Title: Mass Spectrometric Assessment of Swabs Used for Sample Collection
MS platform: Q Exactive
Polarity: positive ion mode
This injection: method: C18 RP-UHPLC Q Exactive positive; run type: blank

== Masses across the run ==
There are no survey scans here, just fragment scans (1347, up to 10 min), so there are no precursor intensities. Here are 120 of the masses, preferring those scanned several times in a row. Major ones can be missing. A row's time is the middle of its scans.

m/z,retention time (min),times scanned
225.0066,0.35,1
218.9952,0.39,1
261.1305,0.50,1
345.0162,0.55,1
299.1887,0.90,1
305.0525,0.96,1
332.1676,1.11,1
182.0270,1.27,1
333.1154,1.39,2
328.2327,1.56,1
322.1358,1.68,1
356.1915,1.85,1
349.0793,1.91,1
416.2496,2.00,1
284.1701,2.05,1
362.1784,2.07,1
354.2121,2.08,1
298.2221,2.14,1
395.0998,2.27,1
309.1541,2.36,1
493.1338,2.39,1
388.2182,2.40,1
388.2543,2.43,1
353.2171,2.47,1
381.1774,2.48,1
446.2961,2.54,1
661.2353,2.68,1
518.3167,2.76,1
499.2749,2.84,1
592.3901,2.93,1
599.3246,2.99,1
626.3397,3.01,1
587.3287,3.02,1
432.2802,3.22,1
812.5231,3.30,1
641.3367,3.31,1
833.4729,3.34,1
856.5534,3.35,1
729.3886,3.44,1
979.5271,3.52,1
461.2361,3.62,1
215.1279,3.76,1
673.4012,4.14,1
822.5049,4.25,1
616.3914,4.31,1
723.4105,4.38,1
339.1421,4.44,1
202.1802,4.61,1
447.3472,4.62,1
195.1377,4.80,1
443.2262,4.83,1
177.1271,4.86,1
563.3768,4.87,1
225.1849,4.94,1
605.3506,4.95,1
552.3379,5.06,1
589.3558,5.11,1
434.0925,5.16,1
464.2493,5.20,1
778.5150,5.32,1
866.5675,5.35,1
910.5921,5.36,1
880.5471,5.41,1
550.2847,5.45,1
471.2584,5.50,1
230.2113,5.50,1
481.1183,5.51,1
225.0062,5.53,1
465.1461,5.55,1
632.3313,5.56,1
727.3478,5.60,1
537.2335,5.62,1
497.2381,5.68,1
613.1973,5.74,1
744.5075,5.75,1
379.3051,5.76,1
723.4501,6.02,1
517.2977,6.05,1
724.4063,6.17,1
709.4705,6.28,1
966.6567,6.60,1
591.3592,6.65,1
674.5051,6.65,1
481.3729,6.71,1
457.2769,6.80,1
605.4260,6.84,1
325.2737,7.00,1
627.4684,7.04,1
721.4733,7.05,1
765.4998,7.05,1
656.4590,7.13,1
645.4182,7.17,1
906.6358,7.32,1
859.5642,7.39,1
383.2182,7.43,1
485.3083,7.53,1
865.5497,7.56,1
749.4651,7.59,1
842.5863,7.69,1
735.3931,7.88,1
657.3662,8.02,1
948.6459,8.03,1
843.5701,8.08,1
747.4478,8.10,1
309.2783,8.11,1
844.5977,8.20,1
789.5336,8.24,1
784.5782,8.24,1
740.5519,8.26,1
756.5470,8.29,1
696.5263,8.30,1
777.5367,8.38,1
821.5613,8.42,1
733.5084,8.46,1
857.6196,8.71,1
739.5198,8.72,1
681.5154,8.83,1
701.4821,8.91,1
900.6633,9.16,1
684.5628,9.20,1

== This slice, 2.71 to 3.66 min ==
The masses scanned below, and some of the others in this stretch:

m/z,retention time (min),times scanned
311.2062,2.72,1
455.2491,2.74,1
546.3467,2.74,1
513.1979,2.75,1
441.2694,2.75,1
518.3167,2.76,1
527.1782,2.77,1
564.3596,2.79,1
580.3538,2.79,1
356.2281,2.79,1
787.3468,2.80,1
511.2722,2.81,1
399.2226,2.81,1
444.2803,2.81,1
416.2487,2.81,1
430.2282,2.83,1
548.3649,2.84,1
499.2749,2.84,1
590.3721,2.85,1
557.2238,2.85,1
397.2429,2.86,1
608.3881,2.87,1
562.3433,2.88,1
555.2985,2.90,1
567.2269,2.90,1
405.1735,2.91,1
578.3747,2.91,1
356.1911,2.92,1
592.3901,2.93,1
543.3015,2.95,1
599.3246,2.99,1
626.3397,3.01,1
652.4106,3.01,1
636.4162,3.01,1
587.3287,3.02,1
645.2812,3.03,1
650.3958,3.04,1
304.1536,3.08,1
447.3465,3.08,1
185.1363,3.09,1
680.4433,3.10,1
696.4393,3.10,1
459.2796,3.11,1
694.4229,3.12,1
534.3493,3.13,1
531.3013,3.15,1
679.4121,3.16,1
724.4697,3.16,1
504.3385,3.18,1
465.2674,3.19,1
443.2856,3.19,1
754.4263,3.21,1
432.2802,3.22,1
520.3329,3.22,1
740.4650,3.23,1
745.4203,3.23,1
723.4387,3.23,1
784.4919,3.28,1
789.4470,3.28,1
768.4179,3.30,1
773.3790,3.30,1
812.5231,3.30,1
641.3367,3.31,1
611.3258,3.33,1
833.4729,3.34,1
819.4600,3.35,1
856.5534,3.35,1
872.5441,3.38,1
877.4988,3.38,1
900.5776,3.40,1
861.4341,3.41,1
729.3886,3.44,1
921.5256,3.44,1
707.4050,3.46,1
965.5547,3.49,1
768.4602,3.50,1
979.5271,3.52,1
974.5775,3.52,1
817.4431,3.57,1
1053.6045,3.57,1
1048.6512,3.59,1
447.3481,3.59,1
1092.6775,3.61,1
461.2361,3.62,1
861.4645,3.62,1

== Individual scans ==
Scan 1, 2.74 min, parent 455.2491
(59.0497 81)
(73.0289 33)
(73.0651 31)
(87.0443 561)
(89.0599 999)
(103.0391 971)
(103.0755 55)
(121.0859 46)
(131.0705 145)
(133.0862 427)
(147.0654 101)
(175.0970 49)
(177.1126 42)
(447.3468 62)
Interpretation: Ion formula C20H39O11+; adduct and structure open.
Candidates for C20H38O11 [M+H]+, with the chance of each: O=C1COCCOCCOCCOCCOCCOCCOCCOCCOCCO1 (in silico), p=13%; COC(=O)CCOCCOCCOCCOCCOCCOCCOCCC(=O)OC, p=9%; none of these, p=78%
Peak formulas, by exact mass: 59.0497 = C3H7O+; 87.0443 = C4H7O2+; 89.0599 = C4H9O2+; 103.0391 = C4H7O3+; 103.0755 = C5H11O2+; 121.0859 = C5H13O3+; 131.0705 = C6H11O3+; 147.0654 = C6H11O4+; 175.0970 = C8H15O4+

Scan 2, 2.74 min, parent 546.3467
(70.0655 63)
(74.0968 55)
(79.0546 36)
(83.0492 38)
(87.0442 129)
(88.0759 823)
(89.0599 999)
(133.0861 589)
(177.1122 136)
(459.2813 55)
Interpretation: Tentatively NCCOCCOCCOCCOCCOCCOCCOCCOCCOCCOCCOCCO or a related isomer (C24H51NO12, [M+H]+).
Candidates for C24H51NO12 [M+H]+, with the chance of each: NCCOCCOCCOCCOCCOCCOCCOCCOCCOCCOCCOCCO, p=35%; none of these, p=65%
Peak formulas, by exact mass: 70.0655 = C4H8N+; 74.0968 = C4H12N+; 87.0442 = C4H7O2+; 88.0759 = C4H10NO+; 89.0599 = C4H9O2+; 459.2813 = C20H43O11+ (loss of C4H9NO)

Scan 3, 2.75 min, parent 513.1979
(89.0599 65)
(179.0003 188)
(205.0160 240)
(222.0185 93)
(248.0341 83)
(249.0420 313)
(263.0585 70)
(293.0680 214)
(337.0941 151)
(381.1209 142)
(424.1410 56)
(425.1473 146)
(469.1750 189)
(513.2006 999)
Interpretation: Fragments with one fitting formula: 89.0599 C4H9O2+. Possible markers: 89.0599 (polyethylene glycol unit). Tentative formulas, best first: C25H29N4O8+, score 0.12.

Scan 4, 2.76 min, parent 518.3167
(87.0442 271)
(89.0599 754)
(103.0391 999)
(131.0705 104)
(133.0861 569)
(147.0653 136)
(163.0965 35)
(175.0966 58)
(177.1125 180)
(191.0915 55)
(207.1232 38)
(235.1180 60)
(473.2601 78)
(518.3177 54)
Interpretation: Ion C22H48NO12+, likely [M+NH4]+ of C22H44O12; structure open. Likely class: Carboxylic acids and derivatives.
Candidates for C22H44O12 [M+NH4]+, with the chance of each: CCOC(=O)COCCOCCOCCOCCOCCOCCOCCOCCOCCO (in silico), p=20%; COC(=O)CCOCCOCCOCCOCCOCCOCCOCCOCCOCCO, p=3%; none of these, p=77%
Peak formulas, by exact mass: 87.0442 = C4H7O2+; 89.0599 = C4H9O2+; 103.0391 = C4H7O3+; 131.0705 = C6H11O3+; 147.0653 = C6H11O4+; 175.0966 = C8H15O4+; 191.0915 = C8H15O5+; 235.1180 = C10H19O6+; 473.2601 = C20H41O12+ (loss of C2H7N); 518.3177 = C22H48NO12+ precursor

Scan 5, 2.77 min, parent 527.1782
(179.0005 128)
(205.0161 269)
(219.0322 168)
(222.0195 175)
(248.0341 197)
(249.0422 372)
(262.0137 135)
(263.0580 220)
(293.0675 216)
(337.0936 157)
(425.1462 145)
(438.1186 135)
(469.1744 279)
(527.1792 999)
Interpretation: No annotation.

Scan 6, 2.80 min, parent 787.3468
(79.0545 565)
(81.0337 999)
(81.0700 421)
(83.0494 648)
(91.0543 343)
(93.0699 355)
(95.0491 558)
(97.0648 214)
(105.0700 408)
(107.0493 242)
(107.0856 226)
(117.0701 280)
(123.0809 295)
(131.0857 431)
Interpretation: Fragments with one fitting formula: 131.0857 C10H11+, 123.0809 C8H11O+, 117.0701 C9H9+, 107.0856 C8H11+, 107.0493 C7H7O+, 105.0700 C8H9+, 97.0648 C6H9O+, 95.0491 C6H7O+, 93.0699 C7H9+, 91.0543 C7H7+, 83.0494 C5H7O+, 81.0700 C6H9+, 81.0337 C5H5O+, 79.0545 C6H7+. Possible markers: 91.0543 (benzyl or tropylium).

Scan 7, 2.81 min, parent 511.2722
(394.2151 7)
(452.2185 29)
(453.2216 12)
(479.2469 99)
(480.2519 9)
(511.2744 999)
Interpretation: Ion C21H44NaO12+, likely [M+Na]+ of C21H44O12; structure open. Likely class: Organooxygen compounds. This ion alone may not settle the call.
Peak formulas, by exact mass: 479.2469 = C20H40NaO11+ (loss of CH4O); 511.2744 = C21H44NaO12+ precursor

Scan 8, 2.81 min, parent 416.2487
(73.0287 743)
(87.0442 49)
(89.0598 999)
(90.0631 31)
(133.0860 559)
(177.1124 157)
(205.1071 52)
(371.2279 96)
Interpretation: Ion C17H38NO10+, likely [M+NH4]+ of C17H34O10; structure open. Likely class: Carboxylic acids and derivatives.
Candidates for C17H34O10 [M+NH4]+, with the chance of each: O=COCCOCCOCCOCCOCCOCCOCCOCCO (in silico), p=21%; none of these, p=79%
Peak formulas, by exact mass: 73.0287 = C3H5O2+; 87.0442 = C4H7O2+; 89.0598 = C4H9O2+; 205.1071 = C9H17O5+; 371.2279 = C16H35O9+ (loss of CH3NO)

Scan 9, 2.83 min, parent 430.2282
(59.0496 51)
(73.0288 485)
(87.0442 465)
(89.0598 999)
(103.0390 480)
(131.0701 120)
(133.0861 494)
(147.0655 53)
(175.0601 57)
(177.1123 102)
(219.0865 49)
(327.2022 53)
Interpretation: Ion C17H36NO11+, likely [M+NH4]+ of C17H32O11; structure open.
Peak formulas, by exact mass: 59.0496 = C3H7O+; 73.0288 = C3H5O2+; 87.0442 = C4H7O2+; 89.0598 = C4H9O2+; 103.0390 = C4H7O3+; 131.0701 = C6H11O3+; 147.0655 = C6H11O4+; 175.0601 = C7H11O5+; 219.0865 = C9H15O6+; 327.2022 = C14H31O8+

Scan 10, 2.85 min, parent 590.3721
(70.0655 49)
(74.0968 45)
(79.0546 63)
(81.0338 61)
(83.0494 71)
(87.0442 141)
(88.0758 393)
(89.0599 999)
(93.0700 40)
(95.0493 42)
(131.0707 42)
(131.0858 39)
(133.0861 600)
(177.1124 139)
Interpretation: Best ion formula, uncertain: C26H56NO13+. A better scan would help confirm this.
Peak formulas, by exact mass: 79.0546 = C6H7+; 81.0338 = C5H5O+; 83.0494 = C5H7O+; 87.0442 = C4H7O2+; 89.0599 = C4H9O2+; 93.0700 = C7H9+; 95.0493 = C6H7O+; 131.0707 = C6H11O3+

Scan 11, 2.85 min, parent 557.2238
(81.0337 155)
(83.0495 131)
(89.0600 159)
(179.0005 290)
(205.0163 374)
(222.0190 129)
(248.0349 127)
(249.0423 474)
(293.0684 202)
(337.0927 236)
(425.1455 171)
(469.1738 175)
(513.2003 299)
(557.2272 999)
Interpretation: Fragments with one fitting formula: 89.0600 C4H9O2+, 83.0495 C5H7O+, 81.0337 C5H5O+. Possible markers: 89.0600 (polyethylene glycol unit).

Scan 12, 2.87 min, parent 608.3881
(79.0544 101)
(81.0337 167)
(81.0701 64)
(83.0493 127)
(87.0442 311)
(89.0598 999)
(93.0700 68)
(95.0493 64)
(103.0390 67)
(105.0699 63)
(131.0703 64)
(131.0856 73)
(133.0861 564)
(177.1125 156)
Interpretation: [M+NH4]+ of C26H54O14, probably HO-PEG13-OH, OCCOCCOCCOCCOCCOCCOCCOCCOCCOCCOCCOCCOCCO. Likely class: Organooxygen compounds. A better scan would help confirm this.
Candidates for C26H54O14 [M+NH4]+, with the chance of each: HO-PEG13-OH, OCCOCCOCCOCCOCCOCCOCCOCCOCCOCCOCCOCCOCCO, p=74%; none of these, p=26%
Peak formulas, by exact mass: 79.0544 = C6H7+; 81.0337 = C5H5O+; 81.0701 = C6H9+; 83.0493 = C5H7O+; 87.0442 = C4H7O2+; 89.0598 = C4H9O2+; 93.0700 = C7H9+; 95.0493 = C6H7O+; 103.0390 = C4H7O3+; 105.0699 = C8H9+; 131.0703 = C6H11O3+; 131.0856 = C10H11+

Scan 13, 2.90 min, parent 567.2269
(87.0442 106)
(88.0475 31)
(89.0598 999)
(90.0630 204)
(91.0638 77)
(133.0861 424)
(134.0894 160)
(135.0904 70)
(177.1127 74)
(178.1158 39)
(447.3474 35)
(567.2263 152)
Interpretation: Fragments with one fitting formula: 89.0598 C4H9O2+, 87.0442 C4H7O2+. Possible markers: 89.0598 (polyethylene glycol unit). Tentative formulas, best first: C24H39O15+, score 0.17.

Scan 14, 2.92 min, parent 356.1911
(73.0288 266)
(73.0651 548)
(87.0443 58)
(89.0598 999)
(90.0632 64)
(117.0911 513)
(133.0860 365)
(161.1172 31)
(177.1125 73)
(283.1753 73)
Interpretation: Ion C14H30NO9+, likely [M+NH4]+ of C14H26O9; structure open.
Candidates for C14H26O9 [M+NH4]+, with the chance of each: O=C(O)CCOCCOCCOCCOCCOCCC(=O)O, p=37%; O=COCCOCCOCCOCCOCCOCCOC=O (in silico), p=5%; none of these, p=58%
Peak formulas, by exact mass: 73.0288 = C3H5O2+; 73.0651 = C4H9O+; 87.0443 = C4H7O2+; 89.0598 = C4H9O2+; 117.0911 = C6H13O2+; 283.1753 = C12H27O7+ (loss of C2H3NO2)

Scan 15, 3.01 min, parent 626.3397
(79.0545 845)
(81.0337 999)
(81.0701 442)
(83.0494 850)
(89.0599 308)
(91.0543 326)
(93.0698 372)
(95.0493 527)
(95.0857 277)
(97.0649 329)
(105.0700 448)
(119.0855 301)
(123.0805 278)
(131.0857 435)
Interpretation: Tentative formulas, best first: C28H52NO14+, score 0.53. Top candidate: [M+NH4]+ of C28H48O14. Assuming C28H52NO14+: fragment formulas: 131.0857 C10H11+, 123.0805 C8H11O+, 119.0855 C9H11+, 105.0700 C8H9+, 97.0649 C6H9O+, 95.0857 C7H11+, 95.0493 C6H7O+, 93.0698 C7H9+, 91.0543 C7H7+, 89.0599 C4H9O2+, 83.0494 C5H7O+, 81.0701 C6H9+, 81.0337 C5H5O+, 79.0545 C6H7+.

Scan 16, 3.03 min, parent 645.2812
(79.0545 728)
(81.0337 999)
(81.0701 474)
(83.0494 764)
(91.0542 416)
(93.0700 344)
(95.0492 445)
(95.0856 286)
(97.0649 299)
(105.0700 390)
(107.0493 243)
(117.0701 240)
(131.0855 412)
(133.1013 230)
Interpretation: Fragments with one fitting formula: 131.0855 C10H11+, 117.0701 C9H9+, 107.0493 C7H7O+, 105.0700 C8H9+, 97.0649 C6H9O+, 95.0856 C7H11+, 95.0492 C6H7O+, 93.0700 C7H9+, 91.0542 C7H7+, 83.0494 C5H7O+, 81.0701 C6H9+, 81.0337 C5H5O+, 79.0545 C6H7+. Possible markers: 91.0542 (benzyl or tropylium). Tentative formulas, best first: C23H49O20+, score 0.24.

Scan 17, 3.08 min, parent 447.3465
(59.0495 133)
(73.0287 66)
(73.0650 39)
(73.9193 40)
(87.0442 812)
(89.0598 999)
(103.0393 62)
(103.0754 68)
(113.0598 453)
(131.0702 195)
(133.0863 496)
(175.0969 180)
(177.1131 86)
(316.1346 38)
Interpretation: Fragments with one fitting formula: 131.0702 C6H11O3+, 113.0598 C6H9O2+, 103.0754 C5H11O2+, 103.0393 C4H7O3+, 89.0598 C4H9O2+, 87.0442 C4H7O2+, 73.0287 C3H5O2+, 59.0495 C3H7O+. Possible markers: 89.0598 (polyethylene glycol unit).

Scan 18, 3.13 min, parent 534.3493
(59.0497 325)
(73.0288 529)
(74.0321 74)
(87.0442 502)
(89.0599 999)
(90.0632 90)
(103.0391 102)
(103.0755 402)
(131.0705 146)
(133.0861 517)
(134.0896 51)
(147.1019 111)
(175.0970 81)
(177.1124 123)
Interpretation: [M+NH4]+ of C23H48O12, probably COCCOCCOCCOCCOCCOCCOCCOCCOCCOCCOCCO. Likely class: Organooxygen compounds.
Candidates for C23H48O12 [M+NH4]+, with the chance of each: COCCOCCOCCOCCOCCOCCOCCOCCOCCOCCOCCO, p=70%; none of these, p=30%
Peak formulas, by exact mass: 59.0497 = C3H7O+; 73.0288 = C3H5O2+; 87.0442 = C4H7O2+; 89.0599 = C4H9O2+; 103.0391 = C4H7O3+; 103.0755 = C5H11O2+; 131.0705 = C6H11O3+; 147.1019 = C7H15O3+; 175.0970 = C8H15O4+

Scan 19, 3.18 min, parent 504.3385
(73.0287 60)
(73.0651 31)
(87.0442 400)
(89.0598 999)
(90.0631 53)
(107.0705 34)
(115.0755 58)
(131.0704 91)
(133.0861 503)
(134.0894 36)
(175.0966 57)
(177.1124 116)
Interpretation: Tentatively CCOCCOCCOCCOCCOCCOCCOCCOCCOCCOCCO (C22H46O11, [M+NH4]+). Likely class: Organooxygen compounds.
Candidates for C22H46O11 [M+NH4]+, with the chance of each: CCOCCOCCOCCOCCOCCOCCOCCOCCOCCOCCO, p=61%; OCCOCCOCCOCCOCCCCOCCOCCOCCOCCOCCO, p=3%; none of these, p=36%
Peak formulas, by exact mass: 73.0287 = C3H5O2+; 87.0442 = C4H7O2+; 89.0598 = C4H9O2+; 115.0755 = C6H11O2+; 131.0704 = C6H11O3+; 175.0966 = C8H15O4+

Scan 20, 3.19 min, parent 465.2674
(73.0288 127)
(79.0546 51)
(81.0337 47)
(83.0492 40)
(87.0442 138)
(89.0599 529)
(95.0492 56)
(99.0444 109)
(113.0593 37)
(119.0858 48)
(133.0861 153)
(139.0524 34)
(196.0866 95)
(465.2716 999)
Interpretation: Fragments with one fitting formula: 119.0858 C9H11+, 99.0444 C5H7O2+, 95.0492 C6H7O+, 89.0599 C4H9O2+, 87.0442 C4H7O2+, 83.0492 C5H7O+, 81.0337 C5H5O+, 79.0546 C6H7+, 73.0288 C3H5O2+. Possible markers: 89.0599 (polyethylene glycol unit). Tentative formulas, best first: C20H42NaO10+, score 0.27.

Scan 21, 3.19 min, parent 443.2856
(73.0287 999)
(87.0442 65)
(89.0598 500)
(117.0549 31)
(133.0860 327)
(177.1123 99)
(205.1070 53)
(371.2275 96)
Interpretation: Tentative formulas, best first: C20H43O10+, score 0.88. Top candidate: [M+H]+ of C20H42O10. Assuming C20H43O10+: fragments: 371.2275 C16H35O9+, 205.1070 C9H17O5+, 89.0598 C4H9O2+, 87.0442 C4H7O2+, 73.0287 C3H5O2+.

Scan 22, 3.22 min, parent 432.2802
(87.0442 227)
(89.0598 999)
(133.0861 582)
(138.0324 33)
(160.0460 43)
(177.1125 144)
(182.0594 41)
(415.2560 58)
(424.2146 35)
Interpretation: [M+NH4]+ of C18H38O10, probably Nonaethylene glycol, OCCOCCOCCOCCOCCOCCOCCOCCOCCO. Likely class: Organooxygen compounds.
Candidates for C18H38O10 [M+NH4]+, with the chance of each: Nonaethylene glycol, OCCOCCOCCOCCOCCOCCOCCOCCOCCO, p=87%; none of these, p=13%
Peak formulas, by exact mass: 87.0442 = C4H7O2+; 89.0598 = C4H9O2+; 415.2560 = C18H39O10+ (loss of NH3)

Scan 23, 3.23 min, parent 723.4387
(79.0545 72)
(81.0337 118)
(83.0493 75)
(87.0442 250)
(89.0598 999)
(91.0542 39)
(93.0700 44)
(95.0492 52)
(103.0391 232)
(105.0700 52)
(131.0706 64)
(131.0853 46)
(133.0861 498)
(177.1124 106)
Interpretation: [M+H]+ of C32H66O17, probably HO-PEG16-OH, OCCOCCOCCOCCOCCOCCOCCOCCOCCOCCOCCOCCOCCOCCOCCOCCO. Likely class: Organooxygen compounds. A better scan would help confirm this.
Candidates for C32H66O17 [M+H]+, with the chance of each: HO-PEG16-OH, OCCOCCOCCOCCOCCOCCOCCOCCOCCOCCOCCOCCOCCOCCOCCOCCO, p=85%; none of these, p=15%
Peak formulas, by exact mass: 79.0545 = C6H7+; 81.0337 = C5H5O+; 83.0493 = C5H7O+; 87.0442 = C4H7O2+; 89.0598 = C4H9O2+; 93.0700 = C7H9+; 95.0492 = C6H7O+; 103.0391 = C4H7O3+; 105.0700 = C8H9+; 131.0706 = C6H11O3+; 131.0853 = C10H11+

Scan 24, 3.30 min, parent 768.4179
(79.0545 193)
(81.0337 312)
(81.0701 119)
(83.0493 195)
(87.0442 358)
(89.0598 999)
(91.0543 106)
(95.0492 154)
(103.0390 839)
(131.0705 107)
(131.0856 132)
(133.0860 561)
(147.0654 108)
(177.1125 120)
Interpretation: Fragments with one fitting formula: 147.0654 C6H11O4+, 131.0856 C10H11+, 131.0705 C6H11O3+, 103.0390 C4H7O3+, 95.0492 C6H7O+, 91.0543 C7H7+, 89.0598 C4H9O2+, 87.0442 C4H7O2+, 83.0493 C5H7O+, 81.0701 C6H9+, 81.0337 C5H5O+, 79.0545 C6H7+. Possible markers: 89.0598 (polyethylene glycol unit).

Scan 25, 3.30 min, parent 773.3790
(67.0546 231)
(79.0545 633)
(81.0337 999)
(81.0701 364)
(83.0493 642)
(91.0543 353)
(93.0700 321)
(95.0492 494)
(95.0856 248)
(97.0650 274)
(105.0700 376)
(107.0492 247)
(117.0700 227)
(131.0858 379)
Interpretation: Fragments with one fitting formula: 131.0858 C10H11+, 117.0700 C9H9+, 107.0492 C7H7O+, 105.0700 C8H9+, 97.0650 C6H9O+, 95.0856 C7H11+, 95.0492 C6H7O+, 93.0700 C7H9+, 91.0543 C7H7+, 83.0493 C5H7O+, 81.0701 C6H9+, 81.0337 C5H5O+, 79.0545 C6H7+, 67.0546 C5H7+. Possible markers: 91.0543 (benzyl or tropylium).

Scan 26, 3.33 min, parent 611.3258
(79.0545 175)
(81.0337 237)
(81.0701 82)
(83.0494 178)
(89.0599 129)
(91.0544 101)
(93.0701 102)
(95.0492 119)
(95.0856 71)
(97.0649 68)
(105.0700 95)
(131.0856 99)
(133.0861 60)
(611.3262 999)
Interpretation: Ion C26H52NaO14+, likely [M+Na]+ of C26H52O14; structure open. This ion alone may not settle the call.
Peak formulas, by exact mass: 79.0545 = C6H7+; 81.0337 = C5H5O+; 81.0701 = C6H9+; 83.0494 = C5H7O+; 89.0599 = C4H9O2+; 91.0544 = C7H7+; 93.0701 = C7H9+; 95.0492 = C6H7O+; 95.0856 = C7H11+; 97.0649 = C6H9O+; 105.0700 = C8H9+; 131.0856 = C10H11+; 611.3262 = C26H52NaO14+ precursor

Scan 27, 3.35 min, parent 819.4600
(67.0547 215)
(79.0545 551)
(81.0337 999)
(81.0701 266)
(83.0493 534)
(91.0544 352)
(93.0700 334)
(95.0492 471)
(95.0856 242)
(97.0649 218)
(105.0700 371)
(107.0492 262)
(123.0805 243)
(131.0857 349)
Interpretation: Fragments with one fitting formula: 131.0857 C10H11+, 123.0805 C8H11O+, 107.0492 C7H7O+, 105.0700 C8H9+, 97.0649 C6H9O+, 95.0856 C7H11+, 95.0492 C6H7O+, 93.0700 C7H9+, 91.0544 C7H7+, 83.0493 C5H7O+, 81.0701 C6H9+, 81.0337 C5H5O+, 79.0545 C6H7+, 67.0547 C5H7+. Possible markers: 91.0544 (benzyl or tropylium).

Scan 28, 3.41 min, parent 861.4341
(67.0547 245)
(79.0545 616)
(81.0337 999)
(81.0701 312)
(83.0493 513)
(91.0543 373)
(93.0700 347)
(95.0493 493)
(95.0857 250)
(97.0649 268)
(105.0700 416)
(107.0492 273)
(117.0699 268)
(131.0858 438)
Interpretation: Fragments with one fitting formula: 131.0858 C10H11+, 117.0699 C9H9+, 107.0492 C7H7O+, 105.0700 C8H9+, 97.0649 C6H9O+, 95.0857 C7H11+, 95.0493 C6H7O+, 93.0700 C7H9+, 91.0543 C7H7+, 83.0493 C5H7O+, 81.0701 C6H9+, 81.0337 C5H5O+, 79.0545 C6H7+, 67.0547 C5H7+. Possible markers: 91.0543 (benzyl or tropylium).

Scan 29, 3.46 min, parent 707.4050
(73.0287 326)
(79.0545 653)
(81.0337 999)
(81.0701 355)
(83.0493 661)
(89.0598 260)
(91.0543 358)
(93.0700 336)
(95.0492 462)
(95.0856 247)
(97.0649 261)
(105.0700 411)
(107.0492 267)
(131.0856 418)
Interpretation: Fragments with one fitting formula: 131.0856 C10H11+, 107.0492 C7H7O+, 105.0700 C8H9+, 97.0649 C6H9O+, 95.0856 C7H11+, 95.0492 C6H7O+, 93.0700 C7H9+, 91.0543 C7H7+, 89.0598 C4H9O2+, 83.0493 C5H7O+, 81.0701 C6H9+, 81.0337 C5H5O+, 79.0545 C6H7+, 73.0287 C3H5O2+. Possible markers: 91.0543 (benzyl or tropylium), 89.0598 (polyethylene glycol unit). Tentative formulas, best first: C31H63O17+, score 0.35.

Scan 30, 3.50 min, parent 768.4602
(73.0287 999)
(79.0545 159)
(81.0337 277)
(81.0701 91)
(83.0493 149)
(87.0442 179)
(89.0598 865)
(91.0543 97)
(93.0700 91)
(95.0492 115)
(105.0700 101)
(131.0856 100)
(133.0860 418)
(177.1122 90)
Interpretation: Fragments with one fitting formula: 131.0856 C10H11+, 105.0700 C8H9+, 95.0492 C6H7O+, 93.0700 C7H9+, 91.0543 C7H7+, 89.0598 C4H9O2+, 87.0442 C4H7O2+, 83.0493 C5H7O+, 81.0701 C6H9+, 81.0337 C5H5O+, 79.0545 C6H7+, 73.0287 C3H5O2+. Possible markers: 89.0598 (polyethylene glycol unit).

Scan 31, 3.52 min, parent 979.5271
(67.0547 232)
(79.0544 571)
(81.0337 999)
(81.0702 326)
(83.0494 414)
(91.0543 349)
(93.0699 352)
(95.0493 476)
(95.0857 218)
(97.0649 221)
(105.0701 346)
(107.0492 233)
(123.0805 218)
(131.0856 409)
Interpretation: Fragments with one fitting formula: 131.0856 C10H11+, 123.0805 C8H11O+, 107.0492 C7H7O+, 105.0701 C8H9+, 97.0649 C6H9O+, 95.0857 C7H11+, 95.0493 C6H7O+, 93.0699 C7H9+, 91.0543 C7H7+, 83.0494 C5H7O+, 81.0702 C6H9+, 81.0337 C5H5O+, 79.0544 C6H7+, 67.0547 C5H7+. Possible markers: 91.0543 (benzyl or tropylium).

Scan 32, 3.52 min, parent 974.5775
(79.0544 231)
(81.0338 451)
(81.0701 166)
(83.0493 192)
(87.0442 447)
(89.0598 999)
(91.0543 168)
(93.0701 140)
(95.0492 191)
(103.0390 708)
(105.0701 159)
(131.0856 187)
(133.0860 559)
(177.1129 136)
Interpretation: Fragments with one fitting formula: 131.0856 C10H11+, 105.0701 C8H9+, 103.0390 C4H7O3+, 95.0492 C6H7O+, 93.0701 C7H9+, 91.0543 C7H7+, 89.0598 C4H9O2+, 87.0442 C4H7O2+, 83.0493 C5H7O+, 81.0701 C6H9+, 81.0338 C5H5O+, 79.0544 C6H7+. Possible markers: 91.0543 (benzyl or tropylium), 89.0598 (polyethylene glycol unit).

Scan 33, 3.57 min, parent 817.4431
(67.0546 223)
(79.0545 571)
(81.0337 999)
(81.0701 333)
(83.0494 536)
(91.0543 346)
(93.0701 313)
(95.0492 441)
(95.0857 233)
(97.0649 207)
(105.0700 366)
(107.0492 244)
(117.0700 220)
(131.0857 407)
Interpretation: Best ion formula, uncertain: C35H70NaO19+. This ion alone may not settle the call.
Peak formulas, by exact mass: 67.0546 = C5H7+; 79.0545 = C6H7+; 81.0337 = C5H5O+; 81.0701 = C6H9+; 83.0494 = C5H7O+; 91.0543 = C7H7+; 93.0701 = C7H9+; 95.0492 = C6H7O+; 95.0857 = C7H11+; 97.0649 = C6H9O+; 105.0700 = C8H9+; 107.0492 = C7H7O+; 117.0700 = C9H9+; 131.0857 = C10H11+

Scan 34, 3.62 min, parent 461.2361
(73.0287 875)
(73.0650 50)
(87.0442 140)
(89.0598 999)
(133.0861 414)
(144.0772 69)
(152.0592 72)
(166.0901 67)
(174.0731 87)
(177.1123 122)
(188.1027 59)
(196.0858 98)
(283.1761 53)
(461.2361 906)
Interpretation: Ion C20H38NaO10+, likely [M+Na]+ of C20H38O10; structure open. This ion alone may not settle the call.
Peak formulas, by exact mass: 73.0287 = C3H5O2+; 73.0650 = C4H9O+; 87.0442 = C4H7O2+; 89.0598 = C4H9O2+; 283.1761 = C12H27O7+; 461.2361 = C20H38NaO10+ precursor

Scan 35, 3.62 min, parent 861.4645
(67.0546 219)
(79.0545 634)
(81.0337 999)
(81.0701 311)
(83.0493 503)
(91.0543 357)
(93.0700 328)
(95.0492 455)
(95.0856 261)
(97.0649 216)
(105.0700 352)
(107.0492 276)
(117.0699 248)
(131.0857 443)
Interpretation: Fragments with one fitting formula: 131.0857 C10H11+, 117.0699 C9H9+, 107.0492 C7H7O+, 105.0700 C8H9+, 97.0649 C6H9O+, 95.0856 C7H11+, 95.0492 C6H7O+, 93.0700 C7H9+, 91.0543 C7H7+, 83.0493 C5H7O+, 81.0701 C6H9+, 81.0337 C5H5O+, 79.0545 C6H7+, 67.0546 C5H7+. Possible markers: 91.0543 (benzyl or tropylium).

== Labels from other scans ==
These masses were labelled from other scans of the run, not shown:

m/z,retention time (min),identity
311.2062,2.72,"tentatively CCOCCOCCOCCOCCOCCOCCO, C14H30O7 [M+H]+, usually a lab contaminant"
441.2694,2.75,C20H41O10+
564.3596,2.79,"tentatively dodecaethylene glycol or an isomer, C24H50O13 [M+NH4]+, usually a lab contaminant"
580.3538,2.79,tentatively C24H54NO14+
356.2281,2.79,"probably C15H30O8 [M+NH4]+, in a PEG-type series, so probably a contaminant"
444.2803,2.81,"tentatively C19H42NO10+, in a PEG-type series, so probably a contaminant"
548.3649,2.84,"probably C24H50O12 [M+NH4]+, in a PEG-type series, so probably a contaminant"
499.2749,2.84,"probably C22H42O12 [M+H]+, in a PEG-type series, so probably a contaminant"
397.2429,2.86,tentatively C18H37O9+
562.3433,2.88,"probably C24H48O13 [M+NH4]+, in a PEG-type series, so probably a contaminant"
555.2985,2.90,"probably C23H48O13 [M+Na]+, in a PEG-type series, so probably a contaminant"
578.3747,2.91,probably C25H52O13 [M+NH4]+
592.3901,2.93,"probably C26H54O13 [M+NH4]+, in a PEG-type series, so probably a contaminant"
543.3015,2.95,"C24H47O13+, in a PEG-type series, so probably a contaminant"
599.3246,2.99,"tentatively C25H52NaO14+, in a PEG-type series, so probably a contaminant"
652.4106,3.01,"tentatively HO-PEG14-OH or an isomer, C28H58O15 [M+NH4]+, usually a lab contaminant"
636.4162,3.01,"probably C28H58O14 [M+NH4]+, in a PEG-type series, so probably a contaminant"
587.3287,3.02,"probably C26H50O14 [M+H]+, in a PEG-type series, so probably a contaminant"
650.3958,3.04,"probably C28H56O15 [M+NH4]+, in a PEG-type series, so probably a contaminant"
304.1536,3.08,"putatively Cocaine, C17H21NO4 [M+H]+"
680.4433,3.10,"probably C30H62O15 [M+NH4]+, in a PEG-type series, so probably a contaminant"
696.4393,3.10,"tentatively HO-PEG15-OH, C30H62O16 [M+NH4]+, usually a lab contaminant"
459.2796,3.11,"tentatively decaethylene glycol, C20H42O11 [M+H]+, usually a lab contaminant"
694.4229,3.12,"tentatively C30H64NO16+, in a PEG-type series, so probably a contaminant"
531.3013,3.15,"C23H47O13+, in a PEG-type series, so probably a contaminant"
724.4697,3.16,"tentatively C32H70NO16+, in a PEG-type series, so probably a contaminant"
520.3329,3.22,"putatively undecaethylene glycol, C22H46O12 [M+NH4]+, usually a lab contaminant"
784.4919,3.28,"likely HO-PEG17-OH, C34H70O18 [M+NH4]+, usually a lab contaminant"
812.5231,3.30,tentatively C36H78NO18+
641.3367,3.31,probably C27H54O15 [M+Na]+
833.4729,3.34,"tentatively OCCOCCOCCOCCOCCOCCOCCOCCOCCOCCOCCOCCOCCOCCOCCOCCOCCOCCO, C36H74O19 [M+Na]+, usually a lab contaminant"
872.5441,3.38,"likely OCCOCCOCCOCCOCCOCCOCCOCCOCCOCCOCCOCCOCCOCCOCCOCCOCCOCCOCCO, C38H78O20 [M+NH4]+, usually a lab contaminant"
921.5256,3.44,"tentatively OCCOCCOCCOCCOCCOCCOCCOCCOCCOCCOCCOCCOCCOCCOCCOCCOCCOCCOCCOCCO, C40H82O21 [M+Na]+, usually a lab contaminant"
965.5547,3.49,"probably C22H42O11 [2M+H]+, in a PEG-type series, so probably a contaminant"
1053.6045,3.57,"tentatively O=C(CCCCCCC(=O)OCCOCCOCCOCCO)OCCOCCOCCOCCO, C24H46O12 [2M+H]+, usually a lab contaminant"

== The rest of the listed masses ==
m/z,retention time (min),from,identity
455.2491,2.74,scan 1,"C20H39O11+, in a PEG-type series, so probably a contaminant"
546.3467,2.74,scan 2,"tentatively NCCOCCOCCOCCOCCOCCOCCOCCOCCOCCOCCOCCO or an isomer, C24H51NO12 [M+H]+, usually a lab contaminant"
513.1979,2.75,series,"likely a PEG-type polymer or detergent, one of a series with steps of C2H4O"
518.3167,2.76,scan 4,"probably C22H44O12 [M+NH4]+, in a PEG-type series, so probably a contaminant"
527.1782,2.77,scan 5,unassigned
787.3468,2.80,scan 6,unassigned
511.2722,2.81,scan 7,"probably C21H44O12 [M+Na]+, in a PEG-type series, so probably a contaminant"
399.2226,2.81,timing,probably [M+H]+ of the molecule that gives 416.2487 (C17H34O10)
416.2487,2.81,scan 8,probably C17H34O10 [M+NH4]+
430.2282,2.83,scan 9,probably C17H32O11 [M+NH4]+
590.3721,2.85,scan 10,tentatively C26H56NO13+
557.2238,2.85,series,"likely a PEG-type polymer or detergent, one of a series with steps of C2H4O"
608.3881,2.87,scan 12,"likely HO-PEG13-OH, C26H54O14 [M+NH4]+, usually a lab contaminant"
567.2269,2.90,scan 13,unassigned
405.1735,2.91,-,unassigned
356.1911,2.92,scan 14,probably C14H26O9 [M+NH4]+
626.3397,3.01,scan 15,unassigned
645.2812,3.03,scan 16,unassigned
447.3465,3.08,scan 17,unassigned
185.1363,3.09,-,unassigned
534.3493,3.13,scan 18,"likely COCCOCCOCCOCCOCCOCCOCCOCCOCCOCCOCCO, C23H48O12 [M+NH4]+, usually a lab contaminant"
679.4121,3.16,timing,"probably [M+H]+ of the molecule that gives 696.4393 (tentatively HO-PEG15-OH), usually a lab contaminant"
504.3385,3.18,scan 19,"tentatively CCOCCOCCOCCOCCOCCOCCOCCOCCOCCOCCO, C22H46O11 [M+NH4]+, usually a lab contaminant"
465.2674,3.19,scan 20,unassigned
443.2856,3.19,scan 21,unassigned
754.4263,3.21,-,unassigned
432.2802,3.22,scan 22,"likely Nonaethylene glycol, C18H38O10 [M+NH4]+, usually a lab contaminant"
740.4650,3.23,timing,"probably [M+NH4]+ of the molecule that gives 723.4387 (likely HO-PEG16-OH), usually a lab contaminant"
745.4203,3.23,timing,"probably [M+Na]+ of the molecule that gives 723.4387 (likely HO-PEG16-OH), usually a lab contaminant"
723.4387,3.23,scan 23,"likely HO-PEG16-OH, C32H66O17 [M+H]+, usually a lab contaminant"
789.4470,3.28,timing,"probably [M+Na]+ of the molecule that gives 784.4919 (likely HO-PEG17-OH), usually a lab contaminant"
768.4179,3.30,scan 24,unassigned
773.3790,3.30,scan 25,unassigned
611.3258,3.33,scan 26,probably C26H52O14 [M+Na]+
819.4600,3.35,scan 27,unassigned
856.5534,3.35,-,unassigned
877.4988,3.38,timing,"probably [M+Na]+ of the molecule that gives 872.5441 (C38H78O20), usually a lab contaminant"
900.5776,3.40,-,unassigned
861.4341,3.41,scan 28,unassigned
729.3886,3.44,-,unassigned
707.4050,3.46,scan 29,unassigned
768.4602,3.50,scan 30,unassigned
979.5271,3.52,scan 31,unassigned
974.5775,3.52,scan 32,unassigned
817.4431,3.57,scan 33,tentatively C35H70NaO19+
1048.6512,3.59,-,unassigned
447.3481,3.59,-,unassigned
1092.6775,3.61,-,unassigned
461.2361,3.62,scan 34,probably C20H38O10 [M+Na]+
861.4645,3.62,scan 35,unassigned

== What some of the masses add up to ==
- At 2.81 min, 2 masses probably come from one molecule, C17H34O10: 416.2487 [M+NH4]+ and 399.2226 [M+H]+.
- At 3.10 min, 2 masses probably come from one molecule, tentatively HO-PEG15-OH (C30H62O16), usually a lab contaminant: 696.4393 [M+NH4]+ and 679.4121 [M+H]+.
- At 3.23 min, 3 masses probably come from one molecule, likely HO-PEG16-OH (C32H66O17), usually a lab contaminant: 723.4387 [M+H]+, 745.4203 [M+Na]+ and 740.4650 [M+NH4]+.
- At 3.28 min, 2 masses probably come from one molecule, likely HO-PEG17-OH (C34H70O18), usually a lab contaminant: 784.4919 [M+NH4]+ and 789.4470 [M+Na]+.
- At 3.38 min, 2 masses probably come from one molecule, likely OCCOCCOCCOCCOCCOCCOCCOCCOCCOCCOCCOCCOCCOCCOCCOCCOCCOCCOCCO (C38H78O20), usually a lab contaminant: 872.5441 [M+NH4]+ and 877.4988 [M+Na]+.